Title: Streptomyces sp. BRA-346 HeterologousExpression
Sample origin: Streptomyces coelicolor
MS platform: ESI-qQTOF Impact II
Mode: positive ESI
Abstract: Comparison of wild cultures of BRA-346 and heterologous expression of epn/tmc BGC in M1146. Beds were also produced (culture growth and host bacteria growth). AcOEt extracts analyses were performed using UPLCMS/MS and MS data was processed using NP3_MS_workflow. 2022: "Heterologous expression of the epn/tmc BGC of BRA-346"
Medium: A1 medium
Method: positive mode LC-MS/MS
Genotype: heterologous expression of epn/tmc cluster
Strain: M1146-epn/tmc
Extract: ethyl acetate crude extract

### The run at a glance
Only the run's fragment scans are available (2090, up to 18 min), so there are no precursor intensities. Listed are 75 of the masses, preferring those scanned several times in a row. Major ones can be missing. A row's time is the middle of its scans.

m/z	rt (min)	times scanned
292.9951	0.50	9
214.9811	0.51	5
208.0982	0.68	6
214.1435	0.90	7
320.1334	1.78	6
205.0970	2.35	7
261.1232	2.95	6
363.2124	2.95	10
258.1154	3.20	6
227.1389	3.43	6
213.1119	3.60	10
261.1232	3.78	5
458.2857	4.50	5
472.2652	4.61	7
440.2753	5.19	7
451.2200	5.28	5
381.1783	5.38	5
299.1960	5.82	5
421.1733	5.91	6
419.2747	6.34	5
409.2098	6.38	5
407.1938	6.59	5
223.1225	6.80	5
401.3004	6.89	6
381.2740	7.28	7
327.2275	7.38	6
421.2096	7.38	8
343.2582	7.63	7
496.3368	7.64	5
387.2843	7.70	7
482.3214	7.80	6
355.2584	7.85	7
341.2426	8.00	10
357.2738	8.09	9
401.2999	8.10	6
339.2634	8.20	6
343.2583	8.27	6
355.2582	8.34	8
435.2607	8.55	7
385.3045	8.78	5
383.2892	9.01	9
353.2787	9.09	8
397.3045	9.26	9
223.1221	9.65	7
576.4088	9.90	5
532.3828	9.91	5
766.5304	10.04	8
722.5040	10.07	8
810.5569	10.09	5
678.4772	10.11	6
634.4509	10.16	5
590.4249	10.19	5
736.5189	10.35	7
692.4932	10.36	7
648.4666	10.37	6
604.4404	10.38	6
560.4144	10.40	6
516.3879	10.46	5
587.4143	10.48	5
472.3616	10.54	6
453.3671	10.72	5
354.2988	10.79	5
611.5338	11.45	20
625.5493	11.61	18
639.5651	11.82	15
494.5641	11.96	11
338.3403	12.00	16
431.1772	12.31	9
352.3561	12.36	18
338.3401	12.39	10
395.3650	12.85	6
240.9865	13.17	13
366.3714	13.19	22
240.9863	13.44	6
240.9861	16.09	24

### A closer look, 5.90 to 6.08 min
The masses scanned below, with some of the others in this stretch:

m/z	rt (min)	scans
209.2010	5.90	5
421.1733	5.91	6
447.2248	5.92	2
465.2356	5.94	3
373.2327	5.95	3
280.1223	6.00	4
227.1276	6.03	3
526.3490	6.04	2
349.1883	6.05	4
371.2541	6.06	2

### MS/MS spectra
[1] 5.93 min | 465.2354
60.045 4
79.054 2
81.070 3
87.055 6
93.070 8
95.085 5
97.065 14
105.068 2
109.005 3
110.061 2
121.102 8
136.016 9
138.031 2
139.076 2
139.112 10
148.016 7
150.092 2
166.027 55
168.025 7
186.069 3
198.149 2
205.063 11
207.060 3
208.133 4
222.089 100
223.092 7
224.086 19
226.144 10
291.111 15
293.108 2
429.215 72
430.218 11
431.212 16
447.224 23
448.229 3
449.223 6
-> Precursor loses H2O to 447.224, 2 H2O to 429.215. By mass alone: 121.102 C9H13+, 93.070 C7H9+, 87.055 C3H7N2O+.

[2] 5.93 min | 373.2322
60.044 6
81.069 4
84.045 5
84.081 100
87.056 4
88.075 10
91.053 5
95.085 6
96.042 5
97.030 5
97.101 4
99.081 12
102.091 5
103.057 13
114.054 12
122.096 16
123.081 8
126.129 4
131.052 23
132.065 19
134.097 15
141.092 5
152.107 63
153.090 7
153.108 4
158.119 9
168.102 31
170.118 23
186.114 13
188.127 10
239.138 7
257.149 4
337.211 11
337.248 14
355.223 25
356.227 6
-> C18H33N2O6+; most likely C18H32N2O6 as [M+H]+. No structure assigned. (p = 0.97). Class: Carboxylic acids and derivatives.
Fragment ions: m/z 60.044 C2H6NO+; m/z 84.045 C4H6NO+; m/z 84.081 C5H10N+; m/z 88.075 C4H10NO+; m/z 91.053 C7H7+; m/z 95.085 C7H11+; m/z 97.030 C5H5O2+; m/z 99.081 C6H11O+; m/z 102.091 C5H12NO+; m/z 114.054 C5H8NO2+; m/z 122.096 C8H12N+; m/z 123.081 C8H11O+; m/z 126.129 C8H16N+; m/z 132.065 C5H10NO3+; m/z 134.097 C9H12N+; m/z 141.092 C8H13O2+; m/z 152.107 C9H14NO+; m/z 153.090 C9H13O2+; m/z 168.102 C9H14NO2+; m/z 170.118 C9H16NO2+; m/z 186.114 C9H16NO3+; m/z 188.127 C9H18NO3+; m/z 239.138 C12H19N2O3+; m/z 337.211 C18H29N2O4+ (loss of 2 H2O); m/z 355.223 C18H31N2O5+ (loss of H2O)

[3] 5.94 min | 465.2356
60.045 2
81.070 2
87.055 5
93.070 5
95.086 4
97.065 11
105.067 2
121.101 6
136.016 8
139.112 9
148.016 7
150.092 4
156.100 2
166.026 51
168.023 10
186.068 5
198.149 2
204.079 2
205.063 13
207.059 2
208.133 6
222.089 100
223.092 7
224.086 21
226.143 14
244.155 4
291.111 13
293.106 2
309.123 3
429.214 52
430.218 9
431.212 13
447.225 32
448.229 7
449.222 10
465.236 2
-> Precursor loses H2O to 447.225, 2 H2O to 429.214. By mass alone: 121.101 C9H13+.

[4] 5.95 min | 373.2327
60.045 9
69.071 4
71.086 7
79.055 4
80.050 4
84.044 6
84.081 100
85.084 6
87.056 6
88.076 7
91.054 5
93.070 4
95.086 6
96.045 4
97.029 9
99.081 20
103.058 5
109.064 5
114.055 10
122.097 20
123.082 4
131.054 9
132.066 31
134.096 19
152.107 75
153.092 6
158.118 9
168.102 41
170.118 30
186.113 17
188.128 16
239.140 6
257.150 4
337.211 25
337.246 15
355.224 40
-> C18H33N2O6+; most likely C18H32N2O6 as [M+H]+. No structure assigned. (p = 0.97).
Fragment ions: m/z 60.045 C2H6NO+; m/z 71.086 C5H11+; m/z 84.044 C4H6NO+; m/z 84.081 C5H10N+; m/z 87.056 C3H7N2O+; m/z 88.076 C4H10NO+; m/z 91.054 C7H7+; m/z 93.070 C7H9+; m/z 95.086 C7H11+; m/z 97.029 C5H5O2+; m/z 99.081 C6H11O+; m/z 109.064 C7H9O+; m/z 114.055 C5H8NO2+; m/z 122.097 C8H12N+; m/z 132.066 C5H10NO3+; m/z 134.096 C9H12N+; m/z 152.107 C9H14NO+; m/z 153.092 C9H13O2+; m/z 158.118 C8H16NO2+; m/z 168.102 C9H14NO2+; m/z 170.118 C9H16NO2+; m/z 186.113 C9H16NO3+; m/z 188.128 C9H18NO3+; m/z 239.140 C12H19N2O3+; m/z 257.150 C12H21N2O4+; m/z 337.211 C18H29N2O4+ (loss of 2 H2O); m/z 355.224 C18H31N2O5+ (loss of H2O)

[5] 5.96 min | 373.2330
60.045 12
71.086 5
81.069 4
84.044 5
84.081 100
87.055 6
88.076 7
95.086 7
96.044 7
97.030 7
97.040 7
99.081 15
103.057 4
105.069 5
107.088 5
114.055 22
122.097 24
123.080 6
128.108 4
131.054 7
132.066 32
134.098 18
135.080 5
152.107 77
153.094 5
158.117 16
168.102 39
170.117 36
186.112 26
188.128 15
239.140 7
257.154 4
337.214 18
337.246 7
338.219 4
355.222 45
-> C18H33N2O6+; most likely C18H32N2O6 as [M+H]+. No structure assigned. (p = 0.97). Class: Carboxylic acids and derivatives.
Fragment ions: m/z 60.045 C2H6NO+; m/z 71.086 C5H11+; m/z 81.069 C6H9+; m/z 84.044 C4H6NO+; m/z 84.081 C5H10N+; m/z 87.055 C3H7N2O+; m/z 88.076 C4H10NO+; m/z 95.086 C7H11+; m/z 96.044 C5H6NO+; m/z 97.030 C5H5O2+; m/z 97.040 C4H5N2O+; m/z 99.081 C6H11O+; m/z 105.069 C8H9+; m/z 114.055 C5H8NO2+; m/z 122.097 C8H12N+; m/z 123.080 C8H11O+; m/z 128.108 C7H14NO+; m/z 132.066 C5H10NO3+; m/z 135.080 C9H11O+; m/z 152.107 C9H14NO+; m/z 158.117 C8H16NO2+; m/z 168.102 C9H14NO2+; m/z 170.117 C9H16NO2+; m/z 186.112 C9H16NO3+; m/z 188.128 C9H18NO3+; m/z 239.140 C12H19N2O3+; m/z 337.214 C18H29N2O4+ (loss of 2 H2O); m/z 355.222 C18H31N2O5+ (loss of H2O)

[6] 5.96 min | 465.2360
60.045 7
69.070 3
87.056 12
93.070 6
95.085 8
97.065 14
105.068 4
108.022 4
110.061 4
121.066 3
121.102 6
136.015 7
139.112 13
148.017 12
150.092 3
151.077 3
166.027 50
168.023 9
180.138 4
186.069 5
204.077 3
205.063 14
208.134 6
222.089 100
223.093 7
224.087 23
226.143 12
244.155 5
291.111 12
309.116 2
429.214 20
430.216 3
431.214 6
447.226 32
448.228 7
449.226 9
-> Precursor loses H2O to 447.226, 2 H2O to 429.214. By mass alone: 121.102 C9H13+, 87.056 C3H7N2O+, 60.045 C2H6NO+.

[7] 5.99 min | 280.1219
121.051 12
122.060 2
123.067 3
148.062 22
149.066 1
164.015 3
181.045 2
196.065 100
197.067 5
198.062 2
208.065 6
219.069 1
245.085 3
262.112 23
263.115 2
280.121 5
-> C12H18N5OS+; most likely C12H17N5OS as [M+H]+. No structure assigned. (p = 0.97). Class: Imidazopyrimidines.
Fragment ions: m/z 121.051 C5H5N4+; m/z 148.062 C6H6N5+; m/z 196.065 C7H10N5S+ (loss of C5H8O); m/z 208.065 C8H10N5S+ (loss of C4H8O); m/z 262.112 C12H16N5S+ (loss of H2O); m/z 280.121 C12H18N5OS+ (precursor)

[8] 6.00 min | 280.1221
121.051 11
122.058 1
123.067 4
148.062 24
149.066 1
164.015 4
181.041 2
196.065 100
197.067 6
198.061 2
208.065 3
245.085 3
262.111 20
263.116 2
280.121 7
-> C12H18N5OS+; most likely C12H17N5OS as [M+H]+. No structure assigned. (p = 0.98).
Fragment ions: m/z 121.051 C5H5N4+; m/z 148.062 C6H6N5+; m/z 196.065 C7H10N5S+ (loss of C5H8O); m/z 262.111 C12H16N5S+ (loss of H2O); m/z 280.121 C12H18N5OS+ (precursor)

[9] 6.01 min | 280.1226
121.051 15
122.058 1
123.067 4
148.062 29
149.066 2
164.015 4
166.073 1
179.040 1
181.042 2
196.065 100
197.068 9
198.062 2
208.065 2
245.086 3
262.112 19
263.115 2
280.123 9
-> C12H18N5OS+; most likely C12H17N5OS as [M+H]+. No structure assigned. (p = 0.98). Class: Imidazopyrimidines.
Fragment ions: m/z 121.051 C5H5N4+; m/z 148.062 C6H6N5+; m/z 164.015 C8H6NOS+; m/z 196.065 C7H10N5S+ (loss of C5H8O); m/z 262.112 C12H16N5S+ (loss of H2O); m/z 280.123 C12H18N5OS+ (precursor)

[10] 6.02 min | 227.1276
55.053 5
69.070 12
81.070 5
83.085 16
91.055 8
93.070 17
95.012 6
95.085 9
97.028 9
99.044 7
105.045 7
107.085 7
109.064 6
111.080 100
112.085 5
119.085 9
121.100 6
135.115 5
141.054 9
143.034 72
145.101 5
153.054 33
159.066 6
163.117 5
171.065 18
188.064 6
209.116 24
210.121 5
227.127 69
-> C12H19O4+; most likely C12H18O4 as [M+H]+. No structure assigned. (p = 0.97).
Fragment ions: m/z 55.053 C4H7+; m/z 69.070 C5H9+; m/z 81.070 C6H9+; m/z 83.085 C6H11+; m/z 91.055 C7H7+; m/z 93.070 C7H9+; m/z 95.012 C5H3O2+; m/z 95.085 C7H11+; m/z 97.028 C5H5O2+; m/z 99.044 C5H7O2+; m/z 107.085 C8H11+; m/z 109.064 C7H9O+; m/z 111.080 C7H11O+; m/z 119.085 C9H11+; m/z 121.100 C9H13+; m/z 135.115 C10H15+ (loss of C2H4O4); m/z 141.054 C7H9O3+ (loss of C5H10O); m/z 143.034 C6H7O4+ (loss of C6H12); m/z 145.101 C11H13+; m/z 153.054 C8H9O3+ (loss of C4H10O); m/z 159.066 C7H11O4+ (loss of C5H8); m/z 171.065 C8H11O4+ (loss of C4H8); m/z 209.116 C12H17O3+ (loss of H2O); m/z 227.127 C12H19O4+ (precursor)

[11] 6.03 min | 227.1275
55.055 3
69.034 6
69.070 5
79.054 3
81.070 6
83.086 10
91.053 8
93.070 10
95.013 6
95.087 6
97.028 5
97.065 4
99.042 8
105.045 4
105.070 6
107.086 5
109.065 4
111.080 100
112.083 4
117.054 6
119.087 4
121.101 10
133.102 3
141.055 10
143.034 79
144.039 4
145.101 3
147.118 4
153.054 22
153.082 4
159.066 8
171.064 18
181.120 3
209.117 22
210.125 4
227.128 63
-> C12H19O4+; most likely C12H18O4 as [M+H]+. No structure assigned. (p = 0.97).
Fragment ions: m/z 69.034 C4H5O+; m/z 69.070 C5H9+; m/z 81.070 C6H9+; m/z 83.086 C6H11+; m/z 91.053 C7H7+; m/z 93.070 C7H9+; m/z 95.013 C5H3O2+; m/z 97.028 C5H5O2+; m/z 97.065 C6H9O+; m/z 99.042 C5H7O2+; m/z 105.070 C8H9+; m/z 107.086 C8H11+; m/z 109.065 C7H9O+; m/z 111.080 C7H11O+; m/z 117.054 C5H9O3+; m/z 121.101 C9H13+; m/z 141.055 C7H9O3+ (loss of C5H10O); m/z 143.034 C6H7O4+ (loss of C6H12); m/z 147.118 C11H15+ (loss of CH4O4); m/z 153.054 C8H9O3+ (loss of C4H10O); m/z 159.066 C7H11O4+ (loss of C5H8); m/z 171.064 C8H11O4+ (loss of C4H8); m/z 209.117 C12H17O3+ (loss of H2O); m/z 227.128 C12H19O4+ (precursor)

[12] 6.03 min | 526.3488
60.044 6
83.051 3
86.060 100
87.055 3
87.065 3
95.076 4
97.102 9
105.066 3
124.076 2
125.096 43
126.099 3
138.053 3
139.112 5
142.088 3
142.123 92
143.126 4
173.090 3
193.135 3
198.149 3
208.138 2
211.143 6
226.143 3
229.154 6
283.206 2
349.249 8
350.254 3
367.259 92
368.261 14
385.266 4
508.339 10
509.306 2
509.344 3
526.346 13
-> By mass alone: 97.102 C7H13+, 86.060 C4H8NO+, 60.044 C2H6NO+. Tentative formulas, best first: C27H48N3O7+, score 0.41.

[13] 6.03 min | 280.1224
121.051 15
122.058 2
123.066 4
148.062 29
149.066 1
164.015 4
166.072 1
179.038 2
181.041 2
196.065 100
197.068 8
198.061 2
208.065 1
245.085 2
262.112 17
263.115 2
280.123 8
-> C12H18N5OS+; most likely C12H17N5OS as [M+H]+. No structure assigned. (p = 0.98). Class: Imidazopyrimidines.
Fragment ions: m/z 121.051 C5H5N4+; m/z 148.062 C6H6N5+; m/z 164.015 C8H6NOS+; m/z 196.065 C7H10N5S+ (loss of C5H8O); m/z 262.112 C12H16N5S+ (loss of H2O); m/z 280.123 C12H18N5OS+ (precursor)

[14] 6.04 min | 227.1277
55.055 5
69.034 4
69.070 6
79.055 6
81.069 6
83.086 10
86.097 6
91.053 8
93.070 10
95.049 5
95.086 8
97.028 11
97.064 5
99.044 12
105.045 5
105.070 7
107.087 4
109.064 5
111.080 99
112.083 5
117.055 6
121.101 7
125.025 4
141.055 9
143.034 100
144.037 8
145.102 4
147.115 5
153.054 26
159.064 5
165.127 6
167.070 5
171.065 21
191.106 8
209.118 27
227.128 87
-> C12H19O4+; most likely C12H18O4 as [M+H]+. No structure assigned. (p = 0.96).
Fragment ions: m/z 55.055 C4H7+; m/z 69.070 C5H9+; m/z 79.055 C6H7+; m/z 81.069 C6H9+; m/z 83.086 C6H11+; m/z 91.053 C7H7+; m/z 93.070 C7H9+; m/z 95.049 C6H7O+; m/z 95.086 C7H11+; m/z 97.028 C5H5O2+; m/z 97.064 C6H9O+; m/z 99.044 C5H7O2+; m/z 105.070 C8H9+; m/z 109.064 C7H9O+; m/z 111.080 C7H11O+; m/z 117.055 C5H9O3+; m/z 121.101 C9H13+; m/z 125.025 C6H5O3+; m/z 141.055 C7H9O3+ (loss of C5H10O); m/z 143.034 C6H7O4+ (loss of C6H12); m/z 145.102 C11H13+; m/z 147.115 C11H15+ (loss of CH4O4); m/z 153.054 C8H9O3+ (loss of C4H10O); m/z 159.064 C7H11O4+ (loss of C5H8); m/z 165.127 C11H17O+ (loss of CH2O3); m/z 167.070 C9H11O3+ (loss of C3H8O); m/z 171.065 C8H11O4+ (loss of C4H8); m/z 191.106 C12H15O2+ (loss of 2 H2O); m/z 209.118 C12H17O3+ (loss of H2O); m/z 227.128 C12H19O4+ (precursor)

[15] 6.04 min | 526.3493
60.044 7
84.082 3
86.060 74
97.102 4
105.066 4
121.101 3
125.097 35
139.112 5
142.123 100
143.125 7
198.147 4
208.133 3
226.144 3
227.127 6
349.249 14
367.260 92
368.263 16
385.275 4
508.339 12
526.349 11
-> Precursor loses H2O to 508.339. Tentative formulas, best first: C25H53NO8P+, score 0.81; C27H48N3O7+, score 0.09. If right, neutral C25H52NO8P, [M+H]+. Under C25H53NO8P+: fragments: 508.339 C25H51NO7P+, 367.260 C18H40O5P+, 349.249 C18H38O4P+, 227.127 C12H19O4+, 142.123 C8H16NO+, 139.112 C9H15O+, 125.097 C8H13O+, 97.102 C7H13+, 86.060 C4H8NO+, 60.044 C2H6NO+.

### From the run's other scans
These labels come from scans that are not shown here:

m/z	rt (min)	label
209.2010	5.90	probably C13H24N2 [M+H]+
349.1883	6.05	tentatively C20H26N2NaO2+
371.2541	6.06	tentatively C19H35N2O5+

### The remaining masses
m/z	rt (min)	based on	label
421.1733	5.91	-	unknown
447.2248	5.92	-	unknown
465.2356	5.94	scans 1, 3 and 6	unknown
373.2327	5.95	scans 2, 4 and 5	probably C18H32N2O6 [M+H]+
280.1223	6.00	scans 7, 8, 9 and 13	probably C12H17N5OS [M+H]+
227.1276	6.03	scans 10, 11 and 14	probably C12H18O4 [M+H]+
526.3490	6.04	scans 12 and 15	unknown